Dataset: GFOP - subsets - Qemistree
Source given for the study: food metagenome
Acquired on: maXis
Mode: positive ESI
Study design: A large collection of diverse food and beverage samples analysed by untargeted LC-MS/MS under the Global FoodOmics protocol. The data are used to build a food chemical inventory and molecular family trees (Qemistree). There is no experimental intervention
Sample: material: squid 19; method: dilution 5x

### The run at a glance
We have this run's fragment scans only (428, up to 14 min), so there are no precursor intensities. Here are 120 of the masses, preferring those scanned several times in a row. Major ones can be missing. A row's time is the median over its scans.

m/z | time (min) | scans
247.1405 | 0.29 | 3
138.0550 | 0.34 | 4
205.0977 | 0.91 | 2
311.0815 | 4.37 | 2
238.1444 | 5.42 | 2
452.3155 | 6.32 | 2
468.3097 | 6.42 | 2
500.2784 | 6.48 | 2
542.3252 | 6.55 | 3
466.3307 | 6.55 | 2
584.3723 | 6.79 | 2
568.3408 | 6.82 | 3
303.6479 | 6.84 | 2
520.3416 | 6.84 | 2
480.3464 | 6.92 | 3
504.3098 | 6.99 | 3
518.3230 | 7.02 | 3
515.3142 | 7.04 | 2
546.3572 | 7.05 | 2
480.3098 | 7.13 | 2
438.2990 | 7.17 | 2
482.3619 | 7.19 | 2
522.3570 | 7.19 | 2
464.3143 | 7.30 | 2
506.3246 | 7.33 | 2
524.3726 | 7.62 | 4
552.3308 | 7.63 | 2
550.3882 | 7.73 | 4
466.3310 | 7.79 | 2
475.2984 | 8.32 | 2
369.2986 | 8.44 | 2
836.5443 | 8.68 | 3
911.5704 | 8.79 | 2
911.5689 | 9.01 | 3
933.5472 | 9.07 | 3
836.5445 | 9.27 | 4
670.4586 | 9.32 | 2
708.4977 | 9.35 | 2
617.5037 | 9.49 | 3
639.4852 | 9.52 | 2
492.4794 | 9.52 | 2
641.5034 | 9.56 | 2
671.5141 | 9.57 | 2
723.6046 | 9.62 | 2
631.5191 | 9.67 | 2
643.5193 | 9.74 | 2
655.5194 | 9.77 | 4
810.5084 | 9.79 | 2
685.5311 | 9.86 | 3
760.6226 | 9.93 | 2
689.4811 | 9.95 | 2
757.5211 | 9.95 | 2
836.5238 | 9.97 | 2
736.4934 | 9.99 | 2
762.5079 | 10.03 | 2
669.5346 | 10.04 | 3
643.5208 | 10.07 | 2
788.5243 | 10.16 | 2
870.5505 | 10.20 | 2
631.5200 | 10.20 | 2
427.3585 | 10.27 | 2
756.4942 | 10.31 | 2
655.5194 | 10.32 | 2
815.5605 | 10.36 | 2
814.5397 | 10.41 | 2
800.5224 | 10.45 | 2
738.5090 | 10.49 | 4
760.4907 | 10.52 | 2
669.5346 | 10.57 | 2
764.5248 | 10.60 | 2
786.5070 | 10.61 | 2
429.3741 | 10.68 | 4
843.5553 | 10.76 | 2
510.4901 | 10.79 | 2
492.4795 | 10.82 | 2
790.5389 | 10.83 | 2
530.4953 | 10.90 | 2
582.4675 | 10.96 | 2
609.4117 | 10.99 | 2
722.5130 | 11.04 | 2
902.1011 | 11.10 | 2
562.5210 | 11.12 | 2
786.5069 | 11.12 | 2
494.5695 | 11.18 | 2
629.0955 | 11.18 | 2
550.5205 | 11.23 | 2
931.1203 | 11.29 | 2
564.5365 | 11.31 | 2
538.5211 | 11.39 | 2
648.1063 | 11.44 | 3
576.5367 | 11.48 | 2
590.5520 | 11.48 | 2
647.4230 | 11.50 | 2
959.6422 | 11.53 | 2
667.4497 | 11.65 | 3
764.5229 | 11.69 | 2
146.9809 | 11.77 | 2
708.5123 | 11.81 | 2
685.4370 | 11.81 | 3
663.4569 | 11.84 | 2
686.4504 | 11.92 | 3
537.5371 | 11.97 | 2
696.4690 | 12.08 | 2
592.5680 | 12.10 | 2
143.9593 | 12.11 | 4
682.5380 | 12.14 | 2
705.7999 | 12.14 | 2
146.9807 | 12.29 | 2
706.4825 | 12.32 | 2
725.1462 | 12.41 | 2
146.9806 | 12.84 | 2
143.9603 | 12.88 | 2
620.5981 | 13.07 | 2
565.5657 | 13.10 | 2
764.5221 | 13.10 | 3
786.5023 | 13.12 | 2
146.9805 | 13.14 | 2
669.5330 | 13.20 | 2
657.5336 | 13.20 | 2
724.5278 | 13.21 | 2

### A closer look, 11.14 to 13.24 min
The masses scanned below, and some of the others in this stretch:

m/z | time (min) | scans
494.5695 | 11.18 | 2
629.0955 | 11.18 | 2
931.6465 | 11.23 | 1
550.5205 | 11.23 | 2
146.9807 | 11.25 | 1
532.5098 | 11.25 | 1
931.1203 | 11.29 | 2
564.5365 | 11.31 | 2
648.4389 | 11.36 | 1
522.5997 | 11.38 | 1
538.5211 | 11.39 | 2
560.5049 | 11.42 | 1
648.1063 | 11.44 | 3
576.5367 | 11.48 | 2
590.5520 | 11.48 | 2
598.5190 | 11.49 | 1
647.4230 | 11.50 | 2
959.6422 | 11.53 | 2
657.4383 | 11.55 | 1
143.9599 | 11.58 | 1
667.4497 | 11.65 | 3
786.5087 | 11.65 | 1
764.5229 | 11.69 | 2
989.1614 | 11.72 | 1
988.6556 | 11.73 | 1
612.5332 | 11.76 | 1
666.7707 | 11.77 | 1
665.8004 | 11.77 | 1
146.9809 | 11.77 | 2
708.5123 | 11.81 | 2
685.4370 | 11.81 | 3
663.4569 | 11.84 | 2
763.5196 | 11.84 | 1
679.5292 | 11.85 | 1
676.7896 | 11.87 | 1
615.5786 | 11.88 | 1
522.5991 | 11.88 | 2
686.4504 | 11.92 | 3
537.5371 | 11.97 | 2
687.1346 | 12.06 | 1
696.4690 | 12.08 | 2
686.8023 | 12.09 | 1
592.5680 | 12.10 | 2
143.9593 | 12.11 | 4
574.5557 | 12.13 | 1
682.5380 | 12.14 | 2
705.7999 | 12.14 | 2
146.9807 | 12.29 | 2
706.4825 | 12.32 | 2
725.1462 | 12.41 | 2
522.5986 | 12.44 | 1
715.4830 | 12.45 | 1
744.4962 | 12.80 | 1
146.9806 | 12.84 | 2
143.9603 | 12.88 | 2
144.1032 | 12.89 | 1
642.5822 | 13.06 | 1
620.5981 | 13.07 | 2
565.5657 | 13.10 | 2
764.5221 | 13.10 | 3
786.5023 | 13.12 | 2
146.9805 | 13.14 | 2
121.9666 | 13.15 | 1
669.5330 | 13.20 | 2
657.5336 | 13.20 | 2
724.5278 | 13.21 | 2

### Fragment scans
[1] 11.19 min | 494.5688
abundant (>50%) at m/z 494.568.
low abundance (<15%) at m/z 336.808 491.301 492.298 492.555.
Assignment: Tentative composition C34H72N+. This scan alone may not settle the call.

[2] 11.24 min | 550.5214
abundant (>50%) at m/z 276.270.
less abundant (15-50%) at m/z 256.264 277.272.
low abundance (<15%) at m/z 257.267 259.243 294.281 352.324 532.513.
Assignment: Tentatively the lipid Cer 35:2;O2 (C35H67NO3, [M+H]+). Estimated probability 0.51.
Peak formulas, by exact mass:
259.243 = C19H31+
276.270 = C19H34N+
294.281 = C19H36NO+
352.324 = C22H42NO2+
532.513 = C35H66NO2+

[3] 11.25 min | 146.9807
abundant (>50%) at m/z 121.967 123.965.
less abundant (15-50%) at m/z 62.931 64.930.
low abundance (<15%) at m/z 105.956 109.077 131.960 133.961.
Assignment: Likely inorganic or metal-containing ion. Estimated probability 0.80.

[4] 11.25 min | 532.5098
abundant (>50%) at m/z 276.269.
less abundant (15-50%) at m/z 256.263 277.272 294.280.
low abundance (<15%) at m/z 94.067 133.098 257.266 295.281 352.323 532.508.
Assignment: Elutes with scan 2, and together they fit one molecule, C35H67NO3, as [M+H]+ there and [M+H-H2O]+ here. Tentatively the lipid Cer 35:2;O2 (C35H67NO3, [M+H-H2O]+). This ion alone may not settle the call. Estimated probability 0.54.
Peak formulas, by exact mass:
276.269 = C19H34N+
294.280 = C19H36NO+
352.323 = C22H42NO2+
532.508 = C35H66NO2+ precursor

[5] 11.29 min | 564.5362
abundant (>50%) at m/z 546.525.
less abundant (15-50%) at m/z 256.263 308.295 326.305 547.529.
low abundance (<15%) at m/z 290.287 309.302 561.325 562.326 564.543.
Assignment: Composition C36H70NO3+; not identified further. This scan alone may not settle the call.

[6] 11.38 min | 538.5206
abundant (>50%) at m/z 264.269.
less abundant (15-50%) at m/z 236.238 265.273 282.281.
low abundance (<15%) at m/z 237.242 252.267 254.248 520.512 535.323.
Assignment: Level 3: Cer 34:1;O2 | C34H67NO3 | [M+H]+.
Peak formulas, by exact mass:
236.238 = C16H30N+
264.269 = C18H34N+
282.281 = C18H36NO+
520.512 = C34H66NO2+

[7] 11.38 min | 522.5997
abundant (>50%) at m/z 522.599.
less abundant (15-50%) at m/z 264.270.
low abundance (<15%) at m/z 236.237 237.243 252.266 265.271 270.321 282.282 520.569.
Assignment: Tentative composition C36H76N+. This scan alone may not settle the call.

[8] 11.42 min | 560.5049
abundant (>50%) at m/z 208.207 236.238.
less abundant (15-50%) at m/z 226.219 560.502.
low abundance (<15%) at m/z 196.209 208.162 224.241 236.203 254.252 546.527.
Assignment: Appears at about the same time as scan 6, and the two masses fit one molecule, C34H67NO3, as [M+H]+ there and [M+Na]+ here. From this scan alone: C36H66NO3+; most likely C36H65NO3 as [M+H]+. No structure assigned. This scan alone may not settle the call. Estimated probability 0.82.
Structure candidates for C36H65NO3 [M+H]+, most likely first:
CCC=CCC=CCC=CCCCCCCCC(=O)NCCOC(=O)CCCCCCCCCCCCCCC (in silico): 11%
CCC=CCC=CCC=CCCCCCCCC(=O)OCCNC(=O)CCCCCCCCCCCCCCC (in silico): 6%
something else: 83%
Peak formulas, by exact mass:
208.207 = C14H26N+
226.219 = C14H28NO+
236.238 = C16H30N+
560.502 = C36H66NO3+ precursor

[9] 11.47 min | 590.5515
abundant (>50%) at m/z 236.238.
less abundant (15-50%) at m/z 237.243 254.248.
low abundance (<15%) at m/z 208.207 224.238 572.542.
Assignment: Tentatively the lipid Cer 38:3;O2 (C38H71NO3, [M+H]+). Estimated probability 0.69.
Peak formulas, by exact mass:
208.207 = C14H26N+
224.238 = C15H30N+
236.238 = C16H30N+
572.542 = C38H70NO2+

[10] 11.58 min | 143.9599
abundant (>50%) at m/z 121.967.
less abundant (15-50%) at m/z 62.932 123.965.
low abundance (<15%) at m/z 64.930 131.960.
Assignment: Likely inorganic or metal-containing ion. Estimated probability 0.80.

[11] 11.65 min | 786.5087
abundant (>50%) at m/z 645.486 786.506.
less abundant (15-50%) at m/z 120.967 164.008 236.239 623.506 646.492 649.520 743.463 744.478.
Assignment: Composition C43H74NNaO8P+; not identified further.

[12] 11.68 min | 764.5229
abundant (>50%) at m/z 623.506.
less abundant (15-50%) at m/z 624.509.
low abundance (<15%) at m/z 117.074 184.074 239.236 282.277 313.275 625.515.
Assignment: Tentative composition C43H75NO8P+. Estimated probability 0.85. Likely class: Glycerophospholipids. This scan alone may not settle the call.
Peak formulas, by exact mass:
313.275 = C19H37O3+
623.506 = C41H67O4+

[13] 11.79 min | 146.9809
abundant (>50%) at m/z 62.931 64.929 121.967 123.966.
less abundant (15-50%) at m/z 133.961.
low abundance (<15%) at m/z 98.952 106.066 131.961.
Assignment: Likely inorganic or metal-containing ion. Estimated probability 0.80.

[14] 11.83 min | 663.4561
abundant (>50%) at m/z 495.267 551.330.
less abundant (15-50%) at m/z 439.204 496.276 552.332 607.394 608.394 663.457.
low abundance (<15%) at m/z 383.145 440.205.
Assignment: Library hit: Tris(2,4-di-tert-butylphenyl)phosphate; C42H63O4P; [M+H]+; CC(C)(C)c1ccc(OP(=O)(Oc2ccc(C(C)(C)C)cc2C(C)(C)C)Oc2ccc(C(C)(C)C)cc2C(C)(C)C)c(C(C)(C)C)c1. (Organic acids and derivatives / Organic phosphoric acids and derivatives).
Peak formulas, by exact mass:
439.204 = C26H32O4P+
495.267 = C30H40O4P+
496.276 = C30H41O4P+•
551.330 = C34H48O4P+
607.394 = C38H56O4P+
663.457 = C42H64O4P+ precursor

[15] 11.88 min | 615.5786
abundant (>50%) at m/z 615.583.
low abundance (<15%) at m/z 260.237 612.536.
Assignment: Tentatively CCCCCCCCCCCCCCCCCC(=O)NCCNC(=O)CCCCCCCCCCCCCCCCC or a related isomer (C38H76N2O2, [M+Na]+). This ion alone may not settle the call. Estimated probability 0.56.
Peak formulas, by exact mass:
260.237 = C16H31NNa+
615.583 = C38H76N2NaO2+ precursor

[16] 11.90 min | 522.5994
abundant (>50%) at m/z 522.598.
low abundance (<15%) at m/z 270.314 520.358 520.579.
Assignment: Composition C36H76N+; not identified further. This scan alone may not settle the call.

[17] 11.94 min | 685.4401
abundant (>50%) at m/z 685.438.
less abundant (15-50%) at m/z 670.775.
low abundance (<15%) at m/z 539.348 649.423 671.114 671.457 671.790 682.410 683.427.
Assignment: Elutes with scan 14, and together they fit one molecule, C42H63O4P, as [M+H]+ there and [M+Na]+ here. The ion is then C42H63NaO4P+.

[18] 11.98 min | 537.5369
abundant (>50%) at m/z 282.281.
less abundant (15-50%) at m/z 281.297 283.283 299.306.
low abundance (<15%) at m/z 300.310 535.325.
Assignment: Tentatively N-[2-(hexadecanoylamino)ethyl]hexadecanamide, CCCCCCCCCCCCCCCC(=O)NCCNC(=O)CCCCCCCCCCCCCCC or a related isomer (C34H68N2O2, [M+H]+). Estimated probability 0.68. Likely class: Fatty Acyls.
Peak formulas, by exact mass:
281.297 = C18H37N2+
282.281 = C18H36NO+
299.306 = C18H39N2O+

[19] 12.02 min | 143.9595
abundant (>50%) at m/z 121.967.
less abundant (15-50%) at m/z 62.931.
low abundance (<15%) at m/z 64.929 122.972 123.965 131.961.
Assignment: Likely inorganic or metal-containing ion. Estimated probability 0.80.

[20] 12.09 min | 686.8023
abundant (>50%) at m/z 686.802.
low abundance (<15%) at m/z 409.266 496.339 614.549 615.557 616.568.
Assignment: Likely inorganic or metal-containing ion. Estimated probability 0.65.

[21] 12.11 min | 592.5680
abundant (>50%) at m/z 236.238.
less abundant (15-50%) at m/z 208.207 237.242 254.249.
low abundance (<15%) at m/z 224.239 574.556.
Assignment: Tentatively the lipid Cer 38:2;O2 (C38H73NO3, [M+H]+). Estimated probability 0.64.
Peak formulas, by exact mass:
208.207 = C14H26N+
224.239 = C15H30N+
236.238 = C16H30N+
254.249 = C16H32NO+

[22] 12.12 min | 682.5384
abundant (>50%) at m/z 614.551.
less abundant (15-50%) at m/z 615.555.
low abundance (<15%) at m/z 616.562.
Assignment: Likely inorganic or metal-containing ion. Estimated probability 0.80.

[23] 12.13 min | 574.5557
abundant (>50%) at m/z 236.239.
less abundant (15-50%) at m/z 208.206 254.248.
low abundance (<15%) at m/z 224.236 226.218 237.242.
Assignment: Comes out with scan 21, and together they fit one molecule, C38H73NO3, as [M+H]+ there and [M+H-H2O]+ here. Likely the lipid Cer 38:2;O2 (C38H73NO3, [M+H-H2O]+). Estimated probability 0.71.
Peak formulas, by exact mass:
226.218 = C14H28NO+
236.239 = C16H30N+
254.248 = C16H32NO+

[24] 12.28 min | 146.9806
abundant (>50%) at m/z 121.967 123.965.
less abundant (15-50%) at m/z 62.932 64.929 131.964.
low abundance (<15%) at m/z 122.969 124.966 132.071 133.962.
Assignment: Likely inorganic or metal-containing ion. Estimated probability 0.80.

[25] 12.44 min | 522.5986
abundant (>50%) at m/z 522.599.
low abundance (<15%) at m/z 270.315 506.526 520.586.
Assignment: Composition C36H76N+; not identified further.

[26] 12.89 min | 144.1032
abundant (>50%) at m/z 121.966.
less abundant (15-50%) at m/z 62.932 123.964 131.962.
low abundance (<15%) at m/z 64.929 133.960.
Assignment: Likely inorganic or metal-containing ion. Estimated probability 0.80.

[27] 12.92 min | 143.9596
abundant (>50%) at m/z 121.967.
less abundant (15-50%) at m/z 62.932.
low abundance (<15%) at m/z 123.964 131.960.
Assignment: Likely inorganic or metal-containing ion. Estimated probability 0.80.

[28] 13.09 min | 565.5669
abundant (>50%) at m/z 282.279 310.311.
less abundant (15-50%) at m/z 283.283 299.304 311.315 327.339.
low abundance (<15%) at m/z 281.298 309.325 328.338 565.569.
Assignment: Composition C36H73N2O2+; not identified further. This scan alone may not settle the call.

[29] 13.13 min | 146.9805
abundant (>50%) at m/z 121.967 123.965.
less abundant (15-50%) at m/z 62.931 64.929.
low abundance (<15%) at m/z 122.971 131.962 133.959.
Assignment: Likely inorganic or metal-containing ion. Estimated probability 0.80.

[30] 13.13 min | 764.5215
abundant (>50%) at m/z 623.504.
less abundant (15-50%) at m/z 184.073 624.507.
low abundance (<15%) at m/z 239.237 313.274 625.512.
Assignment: Composition C43H75NO8P+; not identified further.

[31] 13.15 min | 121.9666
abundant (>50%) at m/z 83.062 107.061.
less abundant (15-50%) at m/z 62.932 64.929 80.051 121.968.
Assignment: Likely inorganic or metal-containing ion. This scan alone may not settle the call. Estimated probability 0.78.

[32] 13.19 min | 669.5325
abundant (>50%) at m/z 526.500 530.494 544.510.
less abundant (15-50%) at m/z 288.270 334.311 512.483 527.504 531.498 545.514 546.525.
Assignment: No confident match or formula.

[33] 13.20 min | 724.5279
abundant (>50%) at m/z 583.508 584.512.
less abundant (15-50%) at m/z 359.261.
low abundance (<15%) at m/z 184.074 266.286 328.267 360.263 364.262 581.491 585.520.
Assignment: Tentative composition C41H75NO7P+.

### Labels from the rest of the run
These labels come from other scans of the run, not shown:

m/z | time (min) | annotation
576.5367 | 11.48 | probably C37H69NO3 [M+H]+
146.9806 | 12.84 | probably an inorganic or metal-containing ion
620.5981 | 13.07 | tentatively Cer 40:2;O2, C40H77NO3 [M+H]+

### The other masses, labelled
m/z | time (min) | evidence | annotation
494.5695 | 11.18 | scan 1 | tentatively C34H72N+
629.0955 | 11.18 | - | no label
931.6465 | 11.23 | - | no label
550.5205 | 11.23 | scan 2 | tentatively Cer 35:2;O2, C35H67NO3 [M+H]+
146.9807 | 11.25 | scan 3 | probably an inorganic or metal-containing ion
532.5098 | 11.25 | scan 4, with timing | probably [M+H-H2O]+ of the molecule that gives 550.5205 (tentatively Cer 35:2;O2)
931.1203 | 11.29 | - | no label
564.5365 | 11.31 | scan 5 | probably C36H70NO3+
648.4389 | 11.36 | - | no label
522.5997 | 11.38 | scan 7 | tentatively C36H76N+
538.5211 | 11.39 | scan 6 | Cer 34:1;O2, C34H67NO3 [M+H]+
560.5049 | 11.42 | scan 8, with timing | probably C36H65NO3 [M+H]+, though it may just be [M+Na]+ of the molecule that gives 538.5211 (Cer 34:1;O2)
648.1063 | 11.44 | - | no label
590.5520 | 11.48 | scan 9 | tentatively Cer 38:3;O2, C38H71NO3 [M+H]+
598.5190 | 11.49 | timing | probably [M+Na]+ of the molecule that gives 576.5367 (C37H69NO3)
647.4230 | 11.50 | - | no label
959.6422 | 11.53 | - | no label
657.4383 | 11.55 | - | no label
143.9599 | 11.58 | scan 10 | probably an inorganic or metal-containing ion
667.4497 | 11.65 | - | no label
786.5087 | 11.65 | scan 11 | probably C43H74NNaO8P+
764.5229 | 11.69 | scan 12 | tentatively C43H75NO8P+
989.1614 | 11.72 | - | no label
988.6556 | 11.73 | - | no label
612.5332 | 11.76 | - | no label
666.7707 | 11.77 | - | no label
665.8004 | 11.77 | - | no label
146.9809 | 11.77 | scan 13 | probably an inorganic or metal-containing ion
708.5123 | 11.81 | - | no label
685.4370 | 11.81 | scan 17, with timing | probably [M+Na]+ of the molecule that gives 663.4569 (putatively Tris(2,4-di-tert-butylphenyl)phosphate), usually a lab contaminant
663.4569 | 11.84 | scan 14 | putatively Tris(2,4-di-tert-butylphenyl)phosphate, C42H63O4P [M+H]+, usually a lab contaminant
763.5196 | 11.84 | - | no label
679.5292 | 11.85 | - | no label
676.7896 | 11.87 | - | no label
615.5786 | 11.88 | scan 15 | tentatively CCCCCCCCCCCCCCCCCC(=O)NCCNC(=O)CCCCCCCCCCCCCCCCC or an isomer, C38H76N2O2 [M+Na]+, usually a lab contaminant
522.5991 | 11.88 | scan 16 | probably C36H76N+
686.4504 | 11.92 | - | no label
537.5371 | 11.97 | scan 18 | tentatively N-[2-(hexadecanoylamino)ethyl]hexadecanamide or an isomer, C34H68N2O2 [M+H]+, usually a lab contaminant
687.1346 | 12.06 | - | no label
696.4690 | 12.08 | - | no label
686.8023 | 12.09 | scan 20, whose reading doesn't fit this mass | no label
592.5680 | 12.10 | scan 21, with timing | probably [M+H]+ of the molecule that gives 574.5557 (likely Cer 38:2;O2)
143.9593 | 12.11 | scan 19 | probably an inorganic or metal-containing ion
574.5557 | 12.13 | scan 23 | likely Cer 38:2;O2, C38H73NO3 [M+H-H2O]+
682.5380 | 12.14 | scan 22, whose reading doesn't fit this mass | no label
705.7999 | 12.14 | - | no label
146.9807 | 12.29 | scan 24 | probably an inorganic or metal-containing ion
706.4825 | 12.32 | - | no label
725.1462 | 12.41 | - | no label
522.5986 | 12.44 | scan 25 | probably C36H76N+
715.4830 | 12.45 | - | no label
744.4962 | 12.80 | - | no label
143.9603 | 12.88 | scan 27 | probably an inorganic or metal-containing ion
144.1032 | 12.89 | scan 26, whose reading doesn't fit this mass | no label
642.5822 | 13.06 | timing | probably [M+Na]+ of the molecule that gives 620.5981 (tentatively Cer 40:2;O2)
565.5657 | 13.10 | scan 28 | probably C36H73N2O2+
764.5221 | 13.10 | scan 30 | probably C43H75NO8P+
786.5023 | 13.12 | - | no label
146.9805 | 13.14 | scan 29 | probably an inorganic or metal-containing ion
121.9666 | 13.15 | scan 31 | probably an inorganic or metal-containing ion
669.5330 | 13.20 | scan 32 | no label
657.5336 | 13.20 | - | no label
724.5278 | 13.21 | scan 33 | tentatively C41H75NO7P+

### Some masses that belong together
- At 11.23 min, 2 masses probably come from one molecule, tentatively Cer 35:2;O2 (C35H67NO3): 550.5205 [M+H]+ and 532.5098 [M+H-H2O]+.
- At 11.48 min, 2 masses probably come from one molecule, C37H69NO3: 576.5367 [M+H]+ and 598.5190 [M+Na]+.
- At 11.84 min, 2 masses probably come from one molecule, putatively Tris(2,4-di-tert-butylphenyl)phosphate (C42H63O4P), usually a lab contaminant: 663.4569 [M+H]+ and 685.4370 [M+Na]+.
- At 12.13 min, 2 masses probably come from one molecule, likely Cer 38:2;O2 (C38H73NO3): 574.5557 [M+H-H2O]+ and 592.5680 [M+H]+.
- At 13.07 min, 2 masses probably come from one molecule, tentatively Cer 40:2;O2 (C40H77NO3): 620.5981 [M+H]+ and 642.5822 [M+Na]+.